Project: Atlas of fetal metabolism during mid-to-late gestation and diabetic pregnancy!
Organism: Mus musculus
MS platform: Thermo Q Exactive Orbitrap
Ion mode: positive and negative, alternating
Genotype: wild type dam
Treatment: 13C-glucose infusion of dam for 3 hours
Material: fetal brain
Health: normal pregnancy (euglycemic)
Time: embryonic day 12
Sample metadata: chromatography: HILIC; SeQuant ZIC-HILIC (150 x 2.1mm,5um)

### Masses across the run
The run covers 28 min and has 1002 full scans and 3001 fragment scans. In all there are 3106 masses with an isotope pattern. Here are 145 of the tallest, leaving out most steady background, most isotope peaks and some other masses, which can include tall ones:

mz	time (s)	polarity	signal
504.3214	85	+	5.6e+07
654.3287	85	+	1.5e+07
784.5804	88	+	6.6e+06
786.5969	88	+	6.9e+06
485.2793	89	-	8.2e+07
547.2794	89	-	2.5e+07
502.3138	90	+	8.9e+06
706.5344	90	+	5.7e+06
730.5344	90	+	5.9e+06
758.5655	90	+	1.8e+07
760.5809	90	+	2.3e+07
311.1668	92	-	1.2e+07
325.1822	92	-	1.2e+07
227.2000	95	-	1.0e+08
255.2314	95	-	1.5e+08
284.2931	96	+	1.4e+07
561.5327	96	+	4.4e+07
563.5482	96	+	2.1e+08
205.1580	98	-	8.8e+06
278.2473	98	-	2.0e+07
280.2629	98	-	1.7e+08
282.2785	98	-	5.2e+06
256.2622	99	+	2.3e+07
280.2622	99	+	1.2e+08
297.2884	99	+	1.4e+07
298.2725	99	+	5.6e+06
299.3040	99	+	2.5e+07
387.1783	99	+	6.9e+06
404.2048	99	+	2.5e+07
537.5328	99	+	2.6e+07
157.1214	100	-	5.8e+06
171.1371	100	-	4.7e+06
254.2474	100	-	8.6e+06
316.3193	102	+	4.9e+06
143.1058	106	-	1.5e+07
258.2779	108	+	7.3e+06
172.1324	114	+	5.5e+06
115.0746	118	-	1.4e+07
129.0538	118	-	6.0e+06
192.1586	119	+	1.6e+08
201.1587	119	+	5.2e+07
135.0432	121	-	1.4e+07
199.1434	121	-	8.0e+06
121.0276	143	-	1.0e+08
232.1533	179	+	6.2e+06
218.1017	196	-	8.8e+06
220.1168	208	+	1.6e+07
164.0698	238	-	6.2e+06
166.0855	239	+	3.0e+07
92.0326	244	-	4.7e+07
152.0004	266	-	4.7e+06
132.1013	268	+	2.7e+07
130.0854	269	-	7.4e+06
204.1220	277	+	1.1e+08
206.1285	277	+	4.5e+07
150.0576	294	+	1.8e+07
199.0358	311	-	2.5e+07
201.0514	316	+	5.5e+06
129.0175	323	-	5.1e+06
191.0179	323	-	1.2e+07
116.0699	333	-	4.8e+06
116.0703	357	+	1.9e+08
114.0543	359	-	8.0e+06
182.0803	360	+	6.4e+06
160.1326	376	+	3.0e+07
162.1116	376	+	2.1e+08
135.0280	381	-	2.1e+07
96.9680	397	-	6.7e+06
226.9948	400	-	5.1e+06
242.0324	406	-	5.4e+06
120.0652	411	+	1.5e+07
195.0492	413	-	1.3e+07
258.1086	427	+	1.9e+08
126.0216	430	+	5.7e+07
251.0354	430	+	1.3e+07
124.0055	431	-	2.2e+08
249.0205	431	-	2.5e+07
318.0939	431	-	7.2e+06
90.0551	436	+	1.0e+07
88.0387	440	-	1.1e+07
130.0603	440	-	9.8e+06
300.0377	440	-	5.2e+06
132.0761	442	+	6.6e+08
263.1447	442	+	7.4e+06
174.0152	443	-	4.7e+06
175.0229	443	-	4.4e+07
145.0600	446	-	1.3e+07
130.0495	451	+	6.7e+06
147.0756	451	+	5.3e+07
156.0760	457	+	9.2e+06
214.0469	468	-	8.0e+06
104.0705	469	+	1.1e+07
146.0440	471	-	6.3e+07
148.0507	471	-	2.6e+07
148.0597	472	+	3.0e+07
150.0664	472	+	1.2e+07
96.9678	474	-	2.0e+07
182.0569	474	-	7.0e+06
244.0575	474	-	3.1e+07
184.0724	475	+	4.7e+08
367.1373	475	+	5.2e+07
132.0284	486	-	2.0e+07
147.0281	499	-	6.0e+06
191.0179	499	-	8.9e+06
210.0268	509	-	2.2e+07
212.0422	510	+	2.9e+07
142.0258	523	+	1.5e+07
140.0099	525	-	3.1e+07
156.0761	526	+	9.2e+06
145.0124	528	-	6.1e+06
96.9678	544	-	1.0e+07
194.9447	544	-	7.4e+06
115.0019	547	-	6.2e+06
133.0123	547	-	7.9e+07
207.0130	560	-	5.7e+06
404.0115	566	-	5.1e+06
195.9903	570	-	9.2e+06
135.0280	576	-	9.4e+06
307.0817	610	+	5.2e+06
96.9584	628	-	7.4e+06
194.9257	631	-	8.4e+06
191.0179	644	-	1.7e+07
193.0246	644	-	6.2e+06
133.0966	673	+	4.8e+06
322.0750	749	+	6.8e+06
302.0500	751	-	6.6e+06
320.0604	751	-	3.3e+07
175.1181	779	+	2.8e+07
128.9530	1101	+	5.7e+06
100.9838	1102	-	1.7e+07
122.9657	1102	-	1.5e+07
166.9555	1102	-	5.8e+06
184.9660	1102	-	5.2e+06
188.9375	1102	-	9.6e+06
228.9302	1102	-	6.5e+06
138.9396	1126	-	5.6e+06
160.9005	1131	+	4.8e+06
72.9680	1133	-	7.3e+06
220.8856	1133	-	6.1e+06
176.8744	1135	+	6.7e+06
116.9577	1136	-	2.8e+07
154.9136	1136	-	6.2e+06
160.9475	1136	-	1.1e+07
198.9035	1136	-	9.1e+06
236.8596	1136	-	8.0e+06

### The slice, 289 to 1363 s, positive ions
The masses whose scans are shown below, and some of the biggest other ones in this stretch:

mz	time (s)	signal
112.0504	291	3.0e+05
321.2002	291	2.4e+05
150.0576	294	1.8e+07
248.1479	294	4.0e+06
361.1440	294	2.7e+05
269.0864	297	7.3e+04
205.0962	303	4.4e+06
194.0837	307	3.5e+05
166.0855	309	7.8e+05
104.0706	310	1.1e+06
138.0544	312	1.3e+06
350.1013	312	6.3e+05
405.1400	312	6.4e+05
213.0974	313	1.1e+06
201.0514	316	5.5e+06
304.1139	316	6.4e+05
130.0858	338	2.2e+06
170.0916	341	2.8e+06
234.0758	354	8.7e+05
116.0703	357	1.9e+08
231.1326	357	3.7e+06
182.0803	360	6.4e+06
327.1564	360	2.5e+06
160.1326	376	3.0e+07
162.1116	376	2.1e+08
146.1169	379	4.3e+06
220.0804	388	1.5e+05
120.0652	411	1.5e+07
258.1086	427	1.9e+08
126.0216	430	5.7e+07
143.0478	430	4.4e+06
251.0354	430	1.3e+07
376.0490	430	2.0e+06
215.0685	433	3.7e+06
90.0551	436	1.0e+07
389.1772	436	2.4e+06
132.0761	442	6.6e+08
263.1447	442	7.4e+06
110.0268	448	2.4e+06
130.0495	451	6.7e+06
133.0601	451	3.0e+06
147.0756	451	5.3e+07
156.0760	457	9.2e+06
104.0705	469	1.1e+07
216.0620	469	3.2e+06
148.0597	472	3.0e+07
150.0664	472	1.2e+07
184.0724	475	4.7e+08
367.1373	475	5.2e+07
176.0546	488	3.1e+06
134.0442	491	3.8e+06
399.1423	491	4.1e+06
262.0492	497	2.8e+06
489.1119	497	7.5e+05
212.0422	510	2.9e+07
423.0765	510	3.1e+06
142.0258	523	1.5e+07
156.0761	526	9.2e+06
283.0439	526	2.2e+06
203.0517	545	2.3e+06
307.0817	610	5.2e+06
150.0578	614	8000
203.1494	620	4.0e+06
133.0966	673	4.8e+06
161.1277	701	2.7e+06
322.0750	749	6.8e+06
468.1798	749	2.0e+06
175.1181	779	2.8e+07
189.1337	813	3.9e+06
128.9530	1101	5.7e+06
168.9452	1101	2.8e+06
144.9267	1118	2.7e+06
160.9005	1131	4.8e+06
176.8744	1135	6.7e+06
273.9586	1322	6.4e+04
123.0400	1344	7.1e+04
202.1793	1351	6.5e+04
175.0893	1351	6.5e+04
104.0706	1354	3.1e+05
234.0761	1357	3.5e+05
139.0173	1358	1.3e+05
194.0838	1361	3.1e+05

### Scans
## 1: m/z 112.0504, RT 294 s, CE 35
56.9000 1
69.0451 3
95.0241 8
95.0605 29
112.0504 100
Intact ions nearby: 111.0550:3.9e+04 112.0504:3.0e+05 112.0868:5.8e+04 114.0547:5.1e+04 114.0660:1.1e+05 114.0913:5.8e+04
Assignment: Ion formula C4H6N3O+; adduct and structure open.

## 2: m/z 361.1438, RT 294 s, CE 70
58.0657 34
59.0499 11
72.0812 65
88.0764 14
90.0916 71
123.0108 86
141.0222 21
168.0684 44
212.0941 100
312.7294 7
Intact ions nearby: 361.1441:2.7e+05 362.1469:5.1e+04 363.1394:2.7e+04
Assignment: Tentative composition C12H29N2O6S2+. (p = 0.63).
Peak formulas, by exact mass:
- 58.0657 C3H8N+
- 59.0499 C3H7O+
- 72.0812 C4H10N+
- 88.0764 C4H10NO+
- 90.0916 C4H12NO+
- 123.0108 C3H7O3S+
- 141.0222 C3H9O4S+
- 168.0684 C5H14NO3S+
- 212.0941 C7H18NO4S+
Chance of each structure for C12H28N2O6S2 [M+H]+:
- CN(CCCCN(C)CCOS(C)(=O)=O)CCOS(C)(=O)=O: 0.13
- CCN(CCCS(=O)(=O)O)CCN(CC)CCCS(=O)(=O)O: 0.05
- other: 0.82

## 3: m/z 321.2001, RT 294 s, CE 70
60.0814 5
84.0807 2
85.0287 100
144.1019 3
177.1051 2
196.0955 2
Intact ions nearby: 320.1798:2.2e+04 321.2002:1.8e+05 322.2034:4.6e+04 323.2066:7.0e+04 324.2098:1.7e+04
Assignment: By mass alone: 85.0287 C4H5O2+. Formula candidates: C14H29N2O6+ 0.33.

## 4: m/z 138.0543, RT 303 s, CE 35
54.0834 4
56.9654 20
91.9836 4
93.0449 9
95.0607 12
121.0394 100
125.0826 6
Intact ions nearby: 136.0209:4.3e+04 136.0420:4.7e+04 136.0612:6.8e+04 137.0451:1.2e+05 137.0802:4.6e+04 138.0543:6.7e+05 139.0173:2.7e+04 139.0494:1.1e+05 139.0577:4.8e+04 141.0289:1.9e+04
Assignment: Tentative composition C7H8NO2+. Much of the strong signal is not assigned to this ion.

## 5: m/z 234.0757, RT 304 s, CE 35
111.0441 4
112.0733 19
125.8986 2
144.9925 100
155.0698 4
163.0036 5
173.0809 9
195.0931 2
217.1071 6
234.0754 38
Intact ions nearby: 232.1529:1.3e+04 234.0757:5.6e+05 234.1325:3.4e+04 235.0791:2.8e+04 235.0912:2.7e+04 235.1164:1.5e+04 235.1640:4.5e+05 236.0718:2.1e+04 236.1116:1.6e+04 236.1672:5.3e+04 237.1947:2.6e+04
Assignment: [M+Na]+ of C7H17NO4S; best candidate, uncertain: C[N+](C)(CCO)CCCS(=O)(=O)[O-]. (p = 0.59).
Peak formulas, by exact mass:
- 112.0733 C4H11NNaO+
- 144.9925 C3H6NaO3S+ loss of C4H11NO
- 163.0036 C3H8NaO4S+ loss of C4H9N
- 234.0754 C7H17NNaO4S+ (precursor)
Chance of each structure for C7H17NO4S [M+Na]+:
- C[N+](C)(CCO)CCCS(=O)(=O)[O-]: 0.59
- other: 0.41

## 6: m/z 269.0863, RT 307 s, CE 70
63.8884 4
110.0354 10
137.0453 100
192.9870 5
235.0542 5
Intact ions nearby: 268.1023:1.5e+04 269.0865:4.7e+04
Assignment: Ion C10H13N4O5+, likely [M+H]+ of C10H12N4O5; structure open. (p = 0.80).
Peak formulas, by exact mass:
- 110.0354 C4H4N3O+
- 137.0453 C5H5N4O+

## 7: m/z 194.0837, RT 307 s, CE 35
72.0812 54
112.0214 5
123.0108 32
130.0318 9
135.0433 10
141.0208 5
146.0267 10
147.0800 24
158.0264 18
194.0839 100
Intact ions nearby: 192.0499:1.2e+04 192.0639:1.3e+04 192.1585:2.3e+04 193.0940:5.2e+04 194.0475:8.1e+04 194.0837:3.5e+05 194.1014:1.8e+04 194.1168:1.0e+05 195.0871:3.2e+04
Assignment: Tentative composition C7H16NO3S+. (p = 0.77).
Peak formulas, by exact mass:
- 72.0812 C4H10N+
- 112.0214 C5H6NS+
- 123.0108 C3H7O3S+ loss of C4H9N
- 130.0318 C5H8NOS+
- 146.0267 C5H8NO2S+
- 194.0839 C7H16NO3S+ (precursor)

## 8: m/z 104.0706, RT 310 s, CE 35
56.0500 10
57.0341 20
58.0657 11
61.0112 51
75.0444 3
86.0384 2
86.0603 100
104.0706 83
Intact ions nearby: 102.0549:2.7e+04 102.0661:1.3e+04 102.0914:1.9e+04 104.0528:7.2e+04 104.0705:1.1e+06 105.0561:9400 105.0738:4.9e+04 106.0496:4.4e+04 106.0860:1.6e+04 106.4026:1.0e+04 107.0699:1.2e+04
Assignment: [M+H]+ of C4H9NO2; best candidate, uncertain: 3-aminoisobutanoic acid, CC(CN)C(=O)O. (p = 0.61).
Peak formulas, by exact mass:
- 56.0500 C3H6N+ loss of CH4O2
- 57.0341 C3H5O+ loss of CH5NO
- 58.0657 C3H8N+ loss of CH2O2
- 86.0603 C4H8NO+ loss of H2O
- 104.0706 C4H10NO2+ (precursor)
Chance of each structure for C4H9NO2 [M+H]+:
- 3-aminoisobutanoic acid, CC(CN)C(=O)O: 0.61
- other: 0.39

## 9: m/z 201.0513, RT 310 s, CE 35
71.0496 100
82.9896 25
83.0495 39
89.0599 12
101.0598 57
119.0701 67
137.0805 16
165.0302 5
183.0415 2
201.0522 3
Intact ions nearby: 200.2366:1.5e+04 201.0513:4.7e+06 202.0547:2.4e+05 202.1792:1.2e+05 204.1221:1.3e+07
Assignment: [M+H]+ of C5H13O6P, probably OCC(CO)(CO)COP(O)O. (p = 0.72).
Peak formulas, by exact mass:
- 71.0496 C4H7O+
- 82.9896 H4O3P+
- 83.0495 C5H7O+
- 89.0599 C4H9O2+
- 101.0598 C5H9O2+
- 119.0701 C5H11O3+ from *CC(CO)(CO)CO
- 165.0302 C5H10O4P+ loss of 2 H2O
- 201.0522 C5H14O6P+ (precursor)
Chance of each structure for C5H13O6P [M+H]+:
- OCC(CO)(CO)COP(O)O: 0.72
- other: 0.28

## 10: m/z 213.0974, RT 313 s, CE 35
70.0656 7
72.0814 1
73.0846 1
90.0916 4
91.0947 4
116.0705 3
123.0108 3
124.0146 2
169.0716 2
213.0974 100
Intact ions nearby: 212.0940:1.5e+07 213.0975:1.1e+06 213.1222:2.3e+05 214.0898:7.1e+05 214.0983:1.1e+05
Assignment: Ion formula C7H18NO4S+; adduct and structure open. What was isolated is the M+1 isotope of that ion. (p = 0.98)

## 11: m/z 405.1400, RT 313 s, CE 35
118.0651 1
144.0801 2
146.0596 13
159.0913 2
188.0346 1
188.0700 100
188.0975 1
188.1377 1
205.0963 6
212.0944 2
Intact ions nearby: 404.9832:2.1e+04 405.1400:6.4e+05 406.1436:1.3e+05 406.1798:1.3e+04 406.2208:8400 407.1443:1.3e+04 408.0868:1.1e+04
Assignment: Formula candidates: C21H22N2NaO5+ 0.72. If right, neutral C21H22N2O5, [M+Na]+. Under C21H22N2NaO5+: peaks explained: 205.0963 C11H13N2O2+, 188.0700 C11H10NO2+, 146.0596 C9H8NO+.

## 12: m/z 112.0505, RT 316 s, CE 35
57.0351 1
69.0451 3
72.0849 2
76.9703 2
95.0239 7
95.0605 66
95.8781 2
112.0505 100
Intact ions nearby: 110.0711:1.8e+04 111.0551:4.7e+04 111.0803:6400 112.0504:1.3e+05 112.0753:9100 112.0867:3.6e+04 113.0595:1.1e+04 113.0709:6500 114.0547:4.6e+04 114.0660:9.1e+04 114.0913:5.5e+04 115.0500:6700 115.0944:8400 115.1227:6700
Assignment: Ion formula C4H6N3O+; adduct and structure open. A better scan would help confirm this.

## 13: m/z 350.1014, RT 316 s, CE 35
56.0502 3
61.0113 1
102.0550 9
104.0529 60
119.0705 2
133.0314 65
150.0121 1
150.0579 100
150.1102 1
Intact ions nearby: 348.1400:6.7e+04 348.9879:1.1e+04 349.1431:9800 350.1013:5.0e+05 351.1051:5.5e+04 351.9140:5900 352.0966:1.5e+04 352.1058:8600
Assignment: By mass alone: 102.0550 C4H8NO2+. Formula candidates: C10H25NO8PS+ 0.16; C15H21NNaO5S+ 0.12.

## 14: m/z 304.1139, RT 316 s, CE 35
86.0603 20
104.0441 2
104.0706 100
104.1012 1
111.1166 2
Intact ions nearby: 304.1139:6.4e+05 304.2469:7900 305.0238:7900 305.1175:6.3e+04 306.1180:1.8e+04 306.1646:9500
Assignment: Formula candidates: C9H23NO8P+ 0.60. Under C9H23NO8P+: assigned ions: 104.0706 C4H10NO2+, 86.0603 C4H8NO+.

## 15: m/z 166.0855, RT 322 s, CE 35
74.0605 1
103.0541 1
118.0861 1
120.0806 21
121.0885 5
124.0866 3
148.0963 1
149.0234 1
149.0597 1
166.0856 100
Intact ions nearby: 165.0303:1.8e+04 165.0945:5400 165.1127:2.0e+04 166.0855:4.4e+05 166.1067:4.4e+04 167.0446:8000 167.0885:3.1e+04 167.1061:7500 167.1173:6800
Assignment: [M+H]+ of C9H11NO2, probably Phenylalanine, NC(Cc1ccccc1)C(=O)O. (p = 0.90).
Peak formulas, by exact mass:
- 74.0605 C3H8NO+ loss of C6H4O
- 120.0806 C8H10N+ phenylalanine immonium
- 121.0885 C8H11N+•
- 149.0597 C9H9O2+ loss of NH3
- 166.0856 C9H12NO2+ (precursor)
Chance of each structure for C9H11NO2 [M+H]+:
- Phenylalanine, NC(Cc1ccccc1)C(=O)O: 0.90
- other: 0.10

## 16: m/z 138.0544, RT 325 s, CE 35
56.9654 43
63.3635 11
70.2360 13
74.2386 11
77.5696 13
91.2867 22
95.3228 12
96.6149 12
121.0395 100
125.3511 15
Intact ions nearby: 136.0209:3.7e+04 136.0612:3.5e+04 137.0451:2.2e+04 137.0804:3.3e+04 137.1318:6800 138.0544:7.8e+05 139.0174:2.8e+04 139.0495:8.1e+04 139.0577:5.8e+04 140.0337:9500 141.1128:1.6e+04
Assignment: Tentative composition C7H8NO2+. A better scan would help confirm this. Much of the strong signal is not assigned to this ion.

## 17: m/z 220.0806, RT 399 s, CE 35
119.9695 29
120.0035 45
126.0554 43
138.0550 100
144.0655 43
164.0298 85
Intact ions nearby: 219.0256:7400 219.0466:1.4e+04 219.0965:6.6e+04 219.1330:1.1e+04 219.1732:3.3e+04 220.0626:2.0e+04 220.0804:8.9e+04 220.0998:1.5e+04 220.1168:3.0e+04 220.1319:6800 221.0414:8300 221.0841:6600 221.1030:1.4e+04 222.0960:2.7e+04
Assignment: Ion formula C8H14NO6+; adduct and structure open. (p = 0.98).
Peak formulas, by exact mass:
- 126.0554 C6H8NO2+ loss of C2H6O4
- 138.0550 C7H8NO2+
- 144.0655 C6H10NO3+ loss of C2H4O3
Chance of each structure for C8H15NO7 [M+H-H2O]+:
- O=C(CO)NC1C(O)OC(CO)C(O)C1O: 0.11
- other: 0.89

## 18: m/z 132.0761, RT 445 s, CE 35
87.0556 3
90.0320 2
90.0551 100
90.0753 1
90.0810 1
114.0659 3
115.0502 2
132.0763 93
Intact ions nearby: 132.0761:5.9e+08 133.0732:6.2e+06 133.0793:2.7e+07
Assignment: Ion formula C4H10N3O2+; adduct and structure open. (p = 1.00).
Peak formulas, by exact mass:
- 90.0551 C3H8NO2+ loss of CH2N2
- 132.0763 C4H10N3O2+ (precursor)

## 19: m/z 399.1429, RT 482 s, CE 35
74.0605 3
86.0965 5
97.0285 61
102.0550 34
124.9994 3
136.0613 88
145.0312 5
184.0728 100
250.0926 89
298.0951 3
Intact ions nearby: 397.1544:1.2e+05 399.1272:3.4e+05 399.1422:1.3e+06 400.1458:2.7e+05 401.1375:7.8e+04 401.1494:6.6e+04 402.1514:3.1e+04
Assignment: Formula only (level 4): C15H22N6O5S, [M+H]+.
Peak formulas, by exact mass:
- 86.0965 C5H12N+
- 97.0285 C5H5O2+
- 102.0550 C4H8NO2+
- 136.0613 C5H6N5+
- 145.0312 C6H9O2S+
- 250.0926 C10H12N5O3+

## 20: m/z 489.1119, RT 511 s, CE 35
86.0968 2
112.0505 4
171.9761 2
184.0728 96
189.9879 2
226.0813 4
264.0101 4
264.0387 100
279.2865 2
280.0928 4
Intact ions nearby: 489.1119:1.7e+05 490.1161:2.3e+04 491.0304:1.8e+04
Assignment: Ion formula C14H27N4O11P2+; adduct and structure open. (p = 0.96). Likely class: Pyrimidine nucleotides.
Peak formulas, by exact mass:
- 184.0728 C5H15NO4P+

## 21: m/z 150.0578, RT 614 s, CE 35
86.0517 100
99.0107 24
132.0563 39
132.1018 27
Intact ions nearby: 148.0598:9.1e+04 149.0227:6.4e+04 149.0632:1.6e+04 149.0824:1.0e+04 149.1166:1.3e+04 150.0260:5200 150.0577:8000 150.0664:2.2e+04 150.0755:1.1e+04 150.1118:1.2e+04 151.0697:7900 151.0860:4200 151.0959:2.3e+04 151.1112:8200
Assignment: Tentative composition C5H12NO2S+. Much of the strong signal is not assigned to this ion. The spectrum may be mixed.

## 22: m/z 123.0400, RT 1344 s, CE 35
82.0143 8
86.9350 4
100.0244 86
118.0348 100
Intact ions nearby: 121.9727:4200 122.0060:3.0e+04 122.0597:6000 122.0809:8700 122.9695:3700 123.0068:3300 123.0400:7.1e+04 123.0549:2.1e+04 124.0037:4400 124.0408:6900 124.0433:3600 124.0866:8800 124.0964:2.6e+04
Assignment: Reads as magnesium adduct ion (MgC4H7N2O+). (p = 0.90)

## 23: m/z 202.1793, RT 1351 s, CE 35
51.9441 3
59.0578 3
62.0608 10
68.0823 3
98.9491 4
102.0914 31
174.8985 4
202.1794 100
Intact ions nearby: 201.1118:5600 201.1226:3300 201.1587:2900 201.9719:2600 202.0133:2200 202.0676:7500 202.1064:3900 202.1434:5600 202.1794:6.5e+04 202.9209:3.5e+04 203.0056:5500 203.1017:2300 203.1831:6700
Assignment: [M+H]+ of C11H23NO2, probably 4-Hydroxy-1-(2-hydroxyethyl)-2,2,6,6-tetramethylpiperidine, CC1(C)CC(O)CC(C)(C)N1CCO. (p = 0.75).
Peak formulas, by exact mass:
- 62.0608 C2H8NO+
- 102.0914 C5H12NO+
- 202.1794 C11H24NO2+ (precursor)
Chance of each structure for C11H23NO2 [M+H]+:
- 4-Hydroxy-1-(2-hydroxyethyl)-2,2,6,6-tetramethylpiperidine, CC1(C)CC(O)CC(C)(C)N1CCO: 0.75
- other: 0.25

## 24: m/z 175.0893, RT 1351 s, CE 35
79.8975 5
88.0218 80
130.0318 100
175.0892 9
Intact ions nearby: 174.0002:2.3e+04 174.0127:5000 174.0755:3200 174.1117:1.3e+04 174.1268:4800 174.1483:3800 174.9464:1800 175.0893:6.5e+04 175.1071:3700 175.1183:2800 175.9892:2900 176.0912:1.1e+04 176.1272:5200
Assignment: [M+H]+ of C7H14N2OS; best candidate, uncertain: N,N-dimethylmorpholine-4-carbothioamide, CN(C)C(=S)N1CCOCC1. A better scan would help confirm this. (p = 0.55).
Peak formulas, by exact mass:
- 88.0218 C3H6NS+ loss of C4H9NO
- 130.0318 C5H8NOS+ loss of C2H7N
- 175.0892 C7H15N2OS+ (precursor)
Chance of each structure for C7H14N2OS [M+H]+:
- N,N-dimethylmorpholine-4-carbothioamide, CN(C)C(=S)N1CCOCC1: 0.55
- other: 0.45

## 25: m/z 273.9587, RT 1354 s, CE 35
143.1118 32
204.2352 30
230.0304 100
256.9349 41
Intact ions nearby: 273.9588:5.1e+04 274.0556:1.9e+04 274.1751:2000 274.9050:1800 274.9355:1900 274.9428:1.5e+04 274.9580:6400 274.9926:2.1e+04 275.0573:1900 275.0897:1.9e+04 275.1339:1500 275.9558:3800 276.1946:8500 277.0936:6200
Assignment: Tentative composition C5H6ClN5NaOS2+. A better scan would help confirm this. Much of the strong signal is not assigned to this ion.

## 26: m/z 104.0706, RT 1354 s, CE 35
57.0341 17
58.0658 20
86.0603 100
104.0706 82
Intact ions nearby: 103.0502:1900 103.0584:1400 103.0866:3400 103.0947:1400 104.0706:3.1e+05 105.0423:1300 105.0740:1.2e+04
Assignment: [M+H]+ of C4H9NO2; best candidate, uncertain: 3-aminoisobutanoic acid, CC(CN)C(=O)O. (p = 0.62).
Peak formulas, by exact mass:
- 57.0341 C3H5O+ loss of CH5NO
- 58.0658 C3H8N+ loss of CH2O2
- 86.0603 C4H8NO+ loss of H2O
- 104.0706 C4H10NO2+ (precursor)
Chance of each structure for C4H9NO2 [M+H]+:
- 3-aminoisobutanoic acid, CC(CN)C(=O)O: 0.62
- other: 0.38

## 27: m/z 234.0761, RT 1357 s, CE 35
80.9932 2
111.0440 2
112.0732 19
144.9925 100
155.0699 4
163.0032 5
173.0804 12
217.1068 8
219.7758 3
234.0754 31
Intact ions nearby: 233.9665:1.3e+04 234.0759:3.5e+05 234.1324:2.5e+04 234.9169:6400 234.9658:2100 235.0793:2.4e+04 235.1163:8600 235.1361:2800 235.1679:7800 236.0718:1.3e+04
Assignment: [M+Na]+ of C7H17NO4S; best candidate, uncertain: C[N+](C)(CCO)CCCS(=O)(=O)[O-]. (p = 0.59). Likely class: Organic sulfonic acids and derivatives.
Peak formulas, by exact mass:
- 112.0732 C4H11NNaO+
- 144.9925 C3H6NaO3S+ loss of C4H11NO
- 163.0032 C3H8NaO4S+ loss of C4H9N
- 234.0754 C7H17NNaO4S+ (precursor)
Chance of each structure for C7H17NO4S [M+Na]+:
- C[N+](C)(CCO)CCCS(=O)(=O)[O-]: 0.59
- other: 0.41

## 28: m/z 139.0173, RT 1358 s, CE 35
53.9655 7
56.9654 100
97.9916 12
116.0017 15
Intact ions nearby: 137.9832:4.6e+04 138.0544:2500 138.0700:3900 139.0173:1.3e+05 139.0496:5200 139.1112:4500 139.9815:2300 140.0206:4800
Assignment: Reads as calcium adduct ion (CaC4H7N2O+). A better scan would help confirm this. (p = 0.90)

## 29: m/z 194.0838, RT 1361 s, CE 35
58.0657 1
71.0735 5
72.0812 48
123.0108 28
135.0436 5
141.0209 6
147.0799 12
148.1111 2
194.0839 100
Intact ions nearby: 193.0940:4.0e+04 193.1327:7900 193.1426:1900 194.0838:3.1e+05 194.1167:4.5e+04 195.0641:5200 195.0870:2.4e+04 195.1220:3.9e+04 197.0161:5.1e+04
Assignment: Tentative composition C7H16NO3S+. (p = 0.77).
Peak formulas, by exact mass:
- 72.0812 C4H10N+
- 123.0108 C3H7O3S+ loss of C4H9N
- 194.0839 C7H16NO3S+ (precursor)

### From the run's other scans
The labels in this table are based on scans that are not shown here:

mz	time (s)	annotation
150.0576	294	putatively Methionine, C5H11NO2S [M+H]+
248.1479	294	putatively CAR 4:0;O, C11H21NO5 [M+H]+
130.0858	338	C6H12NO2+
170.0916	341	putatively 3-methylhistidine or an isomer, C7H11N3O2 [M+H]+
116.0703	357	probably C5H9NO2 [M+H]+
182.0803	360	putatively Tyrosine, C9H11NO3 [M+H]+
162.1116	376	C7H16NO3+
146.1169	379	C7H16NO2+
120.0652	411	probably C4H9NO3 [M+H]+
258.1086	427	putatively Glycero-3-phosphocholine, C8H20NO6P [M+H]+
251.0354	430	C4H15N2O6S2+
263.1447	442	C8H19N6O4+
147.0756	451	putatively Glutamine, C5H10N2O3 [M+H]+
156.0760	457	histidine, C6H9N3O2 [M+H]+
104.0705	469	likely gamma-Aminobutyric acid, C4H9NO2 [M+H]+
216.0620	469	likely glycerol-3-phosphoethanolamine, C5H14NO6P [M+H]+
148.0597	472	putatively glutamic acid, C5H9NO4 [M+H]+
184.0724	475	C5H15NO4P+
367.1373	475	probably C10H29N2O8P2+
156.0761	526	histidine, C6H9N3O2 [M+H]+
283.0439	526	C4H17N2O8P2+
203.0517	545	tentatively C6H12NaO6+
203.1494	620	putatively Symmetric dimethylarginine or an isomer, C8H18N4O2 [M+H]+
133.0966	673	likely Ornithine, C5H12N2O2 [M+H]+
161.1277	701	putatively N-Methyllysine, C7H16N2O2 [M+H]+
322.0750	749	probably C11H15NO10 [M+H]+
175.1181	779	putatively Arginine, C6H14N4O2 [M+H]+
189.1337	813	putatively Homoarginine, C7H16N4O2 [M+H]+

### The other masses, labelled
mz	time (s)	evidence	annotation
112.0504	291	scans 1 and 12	probably C4H6N3O+
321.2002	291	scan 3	not assigned
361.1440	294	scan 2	tentatively C12H29N2O6S2+
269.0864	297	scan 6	probably C10H12N4O5 [M+H]+
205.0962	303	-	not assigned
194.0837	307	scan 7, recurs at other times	tentatively C7H16NO3S+ (perhaps background, or a peak's tail)
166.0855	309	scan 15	likely Phenylalanine, C9H11NO2 [M+H]+
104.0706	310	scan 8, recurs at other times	tentatively 3-aminoisobutanoic acid, C4H9NO2 [M+H]+ (perhaps background, or a peak's tail)
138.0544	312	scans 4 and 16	tentatively C7H8NO2+ (the spectrum may be mixed)
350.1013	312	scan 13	not assigned
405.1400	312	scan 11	not assigned
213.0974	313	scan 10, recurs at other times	perhaps an isotope peak of C7H18NO4S+ (perhaps background, or a peak's tail)
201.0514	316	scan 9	likely OCC(CO)(CO)COP(O)O, C5H13O6P [M+H]+, usually a lab contaminant
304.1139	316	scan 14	not assigned
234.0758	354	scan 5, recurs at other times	tentatively C[N+](C)(CCO)CCCS(=O)(=O)[O-], C7H17NO4S [M+Na]+, usually a lab contaminant (perhaps background, or a peak's tail)
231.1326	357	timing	probably [2M+H]+ of the molecule that gives 116.0703 (C5H9NO2)
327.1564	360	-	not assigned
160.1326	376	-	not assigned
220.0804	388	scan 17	C8H14NO6+
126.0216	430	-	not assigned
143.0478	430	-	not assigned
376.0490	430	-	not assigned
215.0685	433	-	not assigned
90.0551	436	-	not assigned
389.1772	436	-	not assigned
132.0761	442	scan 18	C4H10N3O2+
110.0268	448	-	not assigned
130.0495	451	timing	probably [M+H-NH3]+ of the molecule that gives 147.0756 (putatively Glutamine)
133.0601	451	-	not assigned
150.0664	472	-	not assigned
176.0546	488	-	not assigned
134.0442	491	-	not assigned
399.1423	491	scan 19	probably C15H22N6O5S [M+H]+
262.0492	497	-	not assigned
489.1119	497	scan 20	C14H27N4O11P2+
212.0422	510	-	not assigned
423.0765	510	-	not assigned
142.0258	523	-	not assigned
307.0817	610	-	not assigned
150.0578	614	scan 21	tentatively C5H12NO2S+ (the spectrum may be mixed)
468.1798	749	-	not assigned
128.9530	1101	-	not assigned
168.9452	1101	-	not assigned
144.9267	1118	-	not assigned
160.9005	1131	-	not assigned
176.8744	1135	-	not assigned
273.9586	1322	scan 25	tentatively C5H6ClN5NaOS2+ (the spectrum may be mixed)
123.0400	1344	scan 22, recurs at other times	probably a magnesium adduct ion (perhaps background, or a peak's tail)
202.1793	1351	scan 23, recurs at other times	likely 4-Hydroxy-1-(2-hydroxyethyl)-2,2,6,6-tetramethylpiperidine, C11H23NO2 [M+H]+, usually a lab contaminant (perhaps background, or a peak's tail)
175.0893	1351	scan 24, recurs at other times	tentatively N,N-dimethylmorpholine-4-carbothioamide, C7H14N2OS [M+H]+ (perhaps background, or a peak's tail)
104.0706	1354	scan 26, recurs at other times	tentatively 3-aminoisobutanoic acid, C4H9NO2 [M+H]+ (perhaps background, or a peak's tail)
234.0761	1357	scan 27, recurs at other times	tentatively C[N+](C)(CCO)CCCS(=O)(=O)[O-], C7H17NO4S [M+Na]+, usually a lab contaminant (perhaps background, or a peak's tail)
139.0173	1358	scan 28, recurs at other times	probably a calcium adduct ion (perhaps background, or a peak's tail)
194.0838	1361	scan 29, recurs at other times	tentatively C7H16NO3S+ (perhaps background, or a peak's tail)

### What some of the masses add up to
- At 357 s, 2 masses probably come from one molecule, C5H9NO2: 116.0703 [M+H]+ and 231.1326 [2M+H]+.
- At 451 s, 2 masses probably come from one molecule, putatively Glutamine (C5H10N2O3): 147.0756 [M+H]+ and 130.0495 [M+H-NH3]+.